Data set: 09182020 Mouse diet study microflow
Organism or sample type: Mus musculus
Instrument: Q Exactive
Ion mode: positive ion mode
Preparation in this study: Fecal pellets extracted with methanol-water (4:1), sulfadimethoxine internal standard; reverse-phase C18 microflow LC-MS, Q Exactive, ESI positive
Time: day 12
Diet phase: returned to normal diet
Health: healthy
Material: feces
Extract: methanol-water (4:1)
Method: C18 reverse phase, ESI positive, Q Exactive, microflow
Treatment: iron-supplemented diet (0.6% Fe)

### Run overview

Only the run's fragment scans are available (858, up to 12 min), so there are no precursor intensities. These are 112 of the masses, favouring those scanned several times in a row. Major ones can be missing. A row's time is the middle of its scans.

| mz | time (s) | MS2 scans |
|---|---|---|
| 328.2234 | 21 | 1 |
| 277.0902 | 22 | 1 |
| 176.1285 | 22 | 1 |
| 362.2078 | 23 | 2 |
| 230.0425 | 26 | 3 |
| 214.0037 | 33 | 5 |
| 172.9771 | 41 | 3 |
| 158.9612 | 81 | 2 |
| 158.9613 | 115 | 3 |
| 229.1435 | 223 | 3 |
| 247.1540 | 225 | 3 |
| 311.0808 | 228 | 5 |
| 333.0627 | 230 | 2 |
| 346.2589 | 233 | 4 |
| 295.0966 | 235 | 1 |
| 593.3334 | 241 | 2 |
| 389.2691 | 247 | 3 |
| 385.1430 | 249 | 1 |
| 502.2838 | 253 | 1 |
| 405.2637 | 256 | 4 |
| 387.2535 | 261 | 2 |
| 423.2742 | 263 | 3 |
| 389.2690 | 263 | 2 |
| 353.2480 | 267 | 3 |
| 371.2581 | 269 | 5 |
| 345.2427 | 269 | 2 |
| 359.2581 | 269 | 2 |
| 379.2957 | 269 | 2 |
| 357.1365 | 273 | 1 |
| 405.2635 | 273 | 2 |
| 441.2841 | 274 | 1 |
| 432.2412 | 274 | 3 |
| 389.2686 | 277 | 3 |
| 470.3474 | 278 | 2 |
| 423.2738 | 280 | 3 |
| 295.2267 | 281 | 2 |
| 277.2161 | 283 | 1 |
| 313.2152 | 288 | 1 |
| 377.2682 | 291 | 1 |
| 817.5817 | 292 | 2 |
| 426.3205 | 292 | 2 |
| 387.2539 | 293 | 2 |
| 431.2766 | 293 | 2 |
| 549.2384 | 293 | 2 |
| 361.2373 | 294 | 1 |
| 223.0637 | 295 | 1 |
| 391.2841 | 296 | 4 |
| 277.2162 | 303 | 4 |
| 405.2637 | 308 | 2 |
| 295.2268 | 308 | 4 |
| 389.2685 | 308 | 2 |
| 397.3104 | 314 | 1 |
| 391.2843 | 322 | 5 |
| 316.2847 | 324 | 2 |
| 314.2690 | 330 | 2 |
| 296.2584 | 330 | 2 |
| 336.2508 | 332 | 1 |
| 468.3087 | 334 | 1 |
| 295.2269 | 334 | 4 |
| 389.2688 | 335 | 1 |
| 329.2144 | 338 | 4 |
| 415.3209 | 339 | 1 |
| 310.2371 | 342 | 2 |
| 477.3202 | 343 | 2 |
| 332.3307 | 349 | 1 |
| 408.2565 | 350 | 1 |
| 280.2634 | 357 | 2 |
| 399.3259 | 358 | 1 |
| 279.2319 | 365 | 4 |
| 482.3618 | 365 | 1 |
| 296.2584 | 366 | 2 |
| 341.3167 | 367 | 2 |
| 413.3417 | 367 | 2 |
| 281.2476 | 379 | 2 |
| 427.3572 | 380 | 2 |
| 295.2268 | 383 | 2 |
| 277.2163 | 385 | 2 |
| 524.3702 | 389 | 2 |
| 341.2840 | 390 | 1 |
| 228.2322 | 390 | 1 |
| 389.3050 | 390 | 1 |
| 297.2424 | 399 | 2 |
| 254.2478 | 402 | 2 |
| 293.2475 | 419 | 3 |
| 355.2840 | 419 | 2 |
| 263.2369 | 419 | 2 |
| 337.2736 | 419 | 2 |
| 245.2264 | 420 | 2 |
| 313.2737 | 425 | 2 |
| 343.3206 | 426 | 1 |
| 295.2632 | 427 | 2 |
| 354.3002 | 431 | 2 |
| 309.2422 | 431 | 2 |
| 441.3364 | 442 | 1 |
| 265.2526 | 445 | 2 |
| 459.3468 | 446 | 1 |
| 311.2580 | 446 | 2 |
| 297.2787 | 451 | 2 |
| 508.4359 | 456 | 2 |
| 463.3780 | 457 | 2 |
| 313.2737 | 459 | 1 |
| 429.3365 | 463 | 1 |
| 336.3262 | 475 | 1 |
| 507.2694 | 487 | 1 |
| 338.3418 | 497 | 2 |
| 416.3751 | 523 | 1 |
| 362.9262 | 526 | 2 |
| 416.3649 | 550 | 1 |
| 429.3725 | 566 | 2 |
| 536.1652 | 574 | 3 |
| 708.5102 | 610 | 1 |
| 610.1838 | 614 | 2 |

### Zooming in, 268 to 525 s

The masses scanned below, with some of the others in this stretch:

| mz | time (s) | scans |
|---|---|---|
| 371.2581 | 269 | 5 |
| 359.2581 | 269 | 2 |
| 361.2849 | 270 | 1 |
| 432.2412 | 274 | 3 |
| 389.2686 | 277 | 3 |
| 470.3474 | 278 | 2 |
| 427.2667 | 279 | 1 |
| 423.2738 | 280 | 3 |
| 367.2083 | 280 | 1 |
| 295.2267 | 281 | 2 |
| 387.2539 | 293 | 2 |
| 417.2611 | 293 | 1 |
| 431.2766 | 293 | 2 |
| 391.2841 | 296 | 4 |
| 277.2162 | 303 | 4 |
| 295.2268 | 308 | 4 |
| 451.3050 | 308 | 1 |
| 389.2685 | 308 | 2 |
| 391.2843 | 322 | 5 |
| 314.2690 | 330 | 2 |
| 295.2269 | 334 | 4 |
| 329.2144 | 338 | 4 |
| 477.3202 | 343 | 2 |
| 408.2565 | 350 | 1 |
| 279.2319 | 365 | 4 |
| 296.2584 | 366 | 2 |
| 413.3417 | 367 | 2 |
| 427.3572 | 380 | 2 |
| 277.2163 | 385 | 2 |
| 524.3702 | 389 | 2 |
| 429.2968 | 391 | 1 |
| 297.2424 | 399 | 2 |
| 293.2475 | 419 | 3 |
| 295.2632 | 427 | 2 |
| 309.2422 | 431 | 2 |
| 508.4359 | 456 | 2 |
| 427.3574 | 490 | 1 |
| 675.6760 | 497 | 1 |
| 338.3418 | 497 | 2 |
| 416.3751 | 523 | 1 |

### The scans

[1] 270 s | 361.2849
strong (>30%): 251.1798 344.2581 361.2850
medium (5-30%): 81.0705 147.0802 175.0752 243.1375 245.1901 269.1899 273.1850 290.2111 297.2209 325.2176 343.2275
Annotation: Best ion formula, uncertain: C22H37N2O2+.
Assigned peaks: 81.0705 = C6H9+; 147.0802 = C10H11O+; 175.0752 = C11H11O2+; 245.1901 = C17H25O+; 251.1798 = C19H23+; 269.1899 = C19H25O+; 273.1850 = C18H25O2+; 361.2850 = precursor

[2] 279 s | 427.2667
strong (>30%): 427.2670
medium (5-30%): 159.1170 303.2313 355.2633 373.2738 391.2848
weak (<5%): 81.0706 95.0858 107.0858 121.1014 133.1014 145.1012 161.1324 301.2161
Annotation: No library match. No confident formula. Low-mass fragments fit 159.1170 C12H15+, 145.1012 C11H13+, 133.1014 C10H13+, 107.0858 C8H11+, 95.0858 C7H11+, 81.0706 C6H9+.

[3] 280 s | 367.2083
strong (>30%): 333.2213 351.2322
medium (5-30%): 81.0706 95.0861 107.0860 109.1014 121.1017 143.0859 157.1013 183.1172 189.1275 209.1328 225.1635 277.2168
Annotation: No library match. No confident formula. Neutral losses: H2S to 333.2213. Low-mass fragments fit 157.1013 C12H13+, 143.0859 C11H11+, 109.1014 C8H13+, 107.0860 C8H11+, 95.0861 C7H11+.

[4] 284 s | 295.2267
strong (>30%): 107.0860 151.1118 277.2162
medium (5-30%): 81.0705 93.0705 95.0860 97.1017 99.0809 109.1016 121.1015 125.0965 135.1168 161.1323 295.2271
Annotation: C18H31O3+; most likely C18H30O3 as [M+H]+. No structure assigned. Likely class: Fatty Acyls.
Assigned peaks: 81.0705 = C6H9+; 93.0705 = C7H9+; 95.0860 = C7H11+; 97.1017 = C7H13+; 99.0809 = C6H11O+; 107.0860 = C8H11+; 109.1016 = C8H13+; 125.0965 = C8H13O+; 151.1118 = C10H15O+; 161.1323 = C12H17+; 277.2162 = C18H29O2+; 295.2271 = precursor

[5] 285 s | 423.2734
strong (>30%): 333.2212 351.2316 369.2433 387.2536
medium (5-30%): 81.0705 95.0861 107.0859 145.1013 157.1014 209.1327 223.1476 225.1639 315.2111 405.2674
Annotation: C24H39O6+; most likely C24H38O6 as [M+H]+. No structure assigned.
Assigned peaks: 81.0705 = C6H9+; 95.0861 = C7H11+; 107.0859 = C8H11+; 145.1013 = C11H13+; 157.1014 = C12H13+; 209.1327 = C16H17+; 225.1639 = C17H21+; 333.2212 = C24H29O+; 369.2433 = C24H33O3+; 387.2536 = C24H35O4+
Possible structures for C24H38O6 [M+H]+ (probability): CC(CCC(=O)O)C1CCC2C3C(O)CC4CC(O)CCC4(C)C3C(=O)C(O)C12C 17%; CC(CCC(=O)O)C1CCC2C3C(=O)C(O)C4CC(O)CCC4(C)C3CC(O)C12C 13%; not listed 70%

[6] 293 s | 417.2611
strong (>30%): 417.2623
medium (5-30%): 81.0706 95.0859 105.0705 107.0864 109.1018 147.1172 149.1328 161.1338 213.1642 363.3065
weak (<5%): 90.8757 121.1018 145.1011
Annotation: Likely Norcholic acid, CC(CC(=O)O)C1CCC2C3C(O)CC4CC(O)CCC4(C)C3CC(O)C12C or a close isomer (C23H38O5, [M+Na]+). This ion alone may not settle the call.
Assigned peaks: 81.0706 = C6H9+; 95.0859 = C7H11+; 105.0705 = C8H9+; 107.0864 = C8H11+; 109.1018 = C8H13+; 145.1011 = C11H13+; 147.1172 = C11H15+; 149.1328 = C11H17+; 161.1338 = C12H17+; 213.1642 = C16H21+; 417.2623 = precursor

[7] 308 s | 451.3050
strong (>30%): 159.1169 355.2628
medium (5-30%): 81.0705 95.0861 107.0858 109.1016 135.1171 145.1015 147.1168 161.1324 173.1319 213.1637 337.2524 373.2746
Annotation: C26H43O6+; most likely C26H42O6 as [M+H]+. No structure assigned.
Assigned peaks: 81.0705 = C6H9+; 95.0861 = C7H11+; 107.0858 = C8H11+; 109.1016 = C8H13+; 145.1015 = C11H13+; 147.1168 = C11H15+; 159.1169 = C12H15+; 161.1324 = C12H17+; 213.1637 = C16H21+; 373.2746 = C24H37O3+

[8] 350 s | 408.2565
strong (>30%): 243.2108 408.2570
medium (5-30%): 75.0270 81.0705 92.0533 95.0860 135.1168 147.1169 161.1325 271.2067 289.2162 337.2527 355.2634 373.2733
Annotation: Best ion formula, uncertain: C23H38NO3S+.
Assigned peaks: 75.0270 = C3H7S+; 81.0705 = C6H9+; 92.0533 = C3H10NS+; 95.0860 = C7H11+; 147.1169 = C11H15+; 161.1325 = C12H17+; 243.2108 = C18H27+; 271.2067 = C19H27O+; 289.2162 = C19H29O2+; 408.2570 = precursor

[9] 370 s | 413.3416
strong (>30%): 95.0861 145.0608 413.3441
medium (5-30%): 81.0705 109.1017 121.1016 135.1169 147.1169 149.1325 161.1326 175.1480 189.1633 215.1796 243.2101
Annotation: The ion is C28H45O2+.
Assigned peaks: 81.0705 = C6H9+; 95.0861 = C7H11+; 109.1017 = C8H13+; 147.1169 = C11H15+; 149.1325 = C11H17+; 161.1326 = C12H17+; 175.1480 = C13H19+; 189.1633 = C14H21+; 215.1796 = C16H23+; 413.3441 = precursor

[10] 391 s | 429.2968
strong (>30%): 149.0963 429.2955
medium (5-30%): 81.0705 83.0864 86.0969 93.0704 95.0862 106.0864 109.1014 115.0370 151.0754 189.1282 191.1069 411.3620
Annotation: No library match. No confident formula. Low-mass fragments fit 149.0963 C10H13O+, 109.1014 C8H13+, 106.0864 C4H12NO2+, 95.0862 C7H11+, 93.0704 C7H9+, 86.0969 C5H12N+, 81.0705 C6H9+.

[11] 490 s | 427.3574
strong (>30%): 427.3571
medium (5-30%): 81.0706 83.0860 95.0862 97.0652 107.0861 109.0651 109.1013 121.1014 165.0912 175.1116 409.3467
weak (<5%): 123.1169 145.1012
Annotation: C29H47O2+; most likely C29H46O2 as [M+H]+. No structure assigned.
Assigned peaks: 81.0706 = C6H9+; 83.0860 = C6H11+; 95.0862 = C7H11+; 97.0652 = C6H9O+; 107.0861 = C8H11+; 109.0651 = C7H9O+; 109.1013 = C8H13+; 123.1169 = C9H15+; 145.1012 = C11H13+; 165.0912 = C10H13O2+; 175.1116 = C12H15O+; 409.3467 = C29H45O+; 427.3571 = precursor
Possible structures for C29H46O2 [M+H]+ (probability): Stigmast-4-ene-3,6-dione, CCC(CCC(C)C1CCC2C3CC(=O)C4=CC(=O)CCC4(C)C3CCC12C)C(C)C 39%; CCC(CCC(C)C1CCC2(C)C1CCC1C2CC(=O)C2=CC(=O)CCC21C)C(C)C 6%; Stigmast-5-ene-3,7-dione, CCC(CCC(C)C1CCC2C3C(=O)C=C4CC(=O)CCC4(C)C3CCC12C)C(C)C 3%; not listed 52%

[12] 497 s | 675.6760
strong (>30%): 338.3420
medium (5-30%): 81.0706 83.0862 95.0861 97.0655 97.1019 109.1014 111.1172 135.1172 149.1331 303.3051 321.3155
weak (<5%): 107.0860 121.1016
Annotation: A weak lead: FA 22:1 amide, C22H43NO, [2M+H]+. This ion alone may not settle the call.
Assigned peaks: 81.0706 = C6H9+; 83.0862 = C6H11+; 95.0861 = C7H11+; 97.0655 = C6H9O+; 97.1019 = C7H13+; 107.0860 = C8H11+; 109.1014 = C8H13+; 111.1172 = C8H15+; 149.1331 = C11H17+; 303.3051 = C22H39+; 321.3155 = C22H41O+; 338.3420 = C22H44NO+

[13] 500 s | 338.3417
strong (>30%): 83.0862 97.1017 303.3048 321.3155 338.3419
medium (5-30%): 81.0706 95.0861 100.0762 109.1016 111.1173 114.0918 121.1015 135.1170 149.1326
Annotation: Elutes with scan 12, and together they fit one molecule, C22H43NO, as [2M+H]+ there and [M+H]+ here. FA 22:1 amide, C22H43NO, [M+H]+ (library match).
Assigned peaks: 81.0706 = C6H9+; 83.0862 = C6H11+; 95.0861 = C7H11+; 97.1017 = C7H13+; 100.0762 = C5H10NO+; 109.1016 = C8H13+; 111.1173 = C8H15+; 114.0918 = C6H12NO+; 149.1326 = C11H17+; 303.3048 = C22H39+; 321.3155 = C22H41O+; 338.3419 = precursor

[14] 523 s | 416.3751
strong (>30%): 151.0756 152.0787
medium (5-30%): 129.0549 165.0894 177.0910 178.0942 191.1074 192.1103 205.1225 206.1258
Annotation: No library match. No confident formula. Low-mass fragments fit 151.0756 C9H11O2+, 129.0549 C6H9O3+.

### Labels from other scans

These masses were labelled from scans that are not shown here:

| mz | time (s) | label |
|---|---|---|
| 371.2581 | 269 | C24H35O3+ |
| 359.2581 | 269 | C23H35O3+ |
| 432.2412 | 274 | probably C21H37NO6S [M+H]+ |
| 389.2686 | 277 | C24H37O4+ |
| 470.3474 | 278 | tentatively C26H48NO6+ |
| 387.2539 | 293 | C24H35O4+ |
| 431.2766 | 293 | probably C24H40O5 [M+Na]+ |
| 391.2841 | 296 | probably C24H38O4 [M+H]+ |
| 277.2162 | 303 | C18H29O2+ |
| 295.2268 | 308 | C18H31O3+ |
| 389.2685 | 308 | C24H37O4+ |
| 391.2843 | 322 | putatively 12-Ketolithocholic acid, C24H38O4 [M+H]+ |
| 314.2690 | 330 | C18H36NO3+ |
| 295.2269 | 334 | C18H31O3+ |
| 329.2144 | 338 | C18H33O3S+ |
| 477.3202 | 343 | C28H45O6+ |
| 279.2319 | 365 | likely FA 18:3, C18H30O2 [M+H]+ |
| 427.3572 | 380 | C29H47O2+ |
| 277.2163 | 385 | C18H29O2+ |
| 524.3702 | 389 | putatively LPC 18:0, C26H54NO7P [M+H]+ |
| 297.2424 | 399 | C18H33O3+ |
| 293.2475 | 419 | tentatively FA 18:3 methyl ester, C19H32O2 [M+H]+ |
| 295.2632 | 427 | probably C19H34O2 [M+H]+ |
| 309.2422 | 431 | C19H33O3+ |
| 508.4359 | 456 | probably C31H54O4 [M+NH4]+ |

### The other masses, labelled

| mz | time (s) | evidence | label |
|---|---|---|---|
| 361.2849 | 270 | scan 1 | tentatively C22H37N2O2+ |
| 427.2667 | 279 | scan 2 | no label |
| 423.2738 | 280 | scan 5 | probably C24H38O6 [M+H]+ |
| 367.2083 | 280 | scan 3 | no label |
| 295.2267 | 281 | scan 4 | probably C18H30O3 [M+H]+ |
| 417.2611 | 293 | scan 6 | likely Norcholic acid or an isomer, C23H38O5 [M+Na]+ |
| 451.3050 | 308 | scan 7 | probably C26H42O6 [M+H]+ |
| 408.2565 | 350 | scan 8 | tentatively C23H38NO3S+ |
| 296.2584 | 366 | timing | probably [M+NH4]+ of the molecule that gives 279.2319 (likely FA 18:3) |
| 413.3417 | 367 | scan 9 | C28H45O2+ |
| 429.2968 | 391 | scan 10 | no label |
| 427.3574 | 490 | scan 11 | probably C29H46O2 [M+H]+ |
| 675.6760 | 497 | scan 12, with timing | probably [2M+H]+ of the molecule that gives 338.3418 (putatively FA 22:1 amide), usually a lab contaminant |
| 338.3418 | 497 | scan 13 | putatively FA 22:1 amide, C22H43NO [M+H]+, usually a lab contaminant |
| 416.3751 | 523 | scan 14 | no label |

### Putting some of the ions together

- At 365 s, 2 masses probably come from one molecule, likely FA 18:3 (C18H30O2): 279.2319 [M+H]+ and 296.2584 [M+NH4]+.
- At 497 s, 2 masses probably come from one molecule, putatively FA 22:1 amide (C22H43NO), usually a lab contaminant: 338.3418 [M+H]+ and 675.6760 [2M+H]+.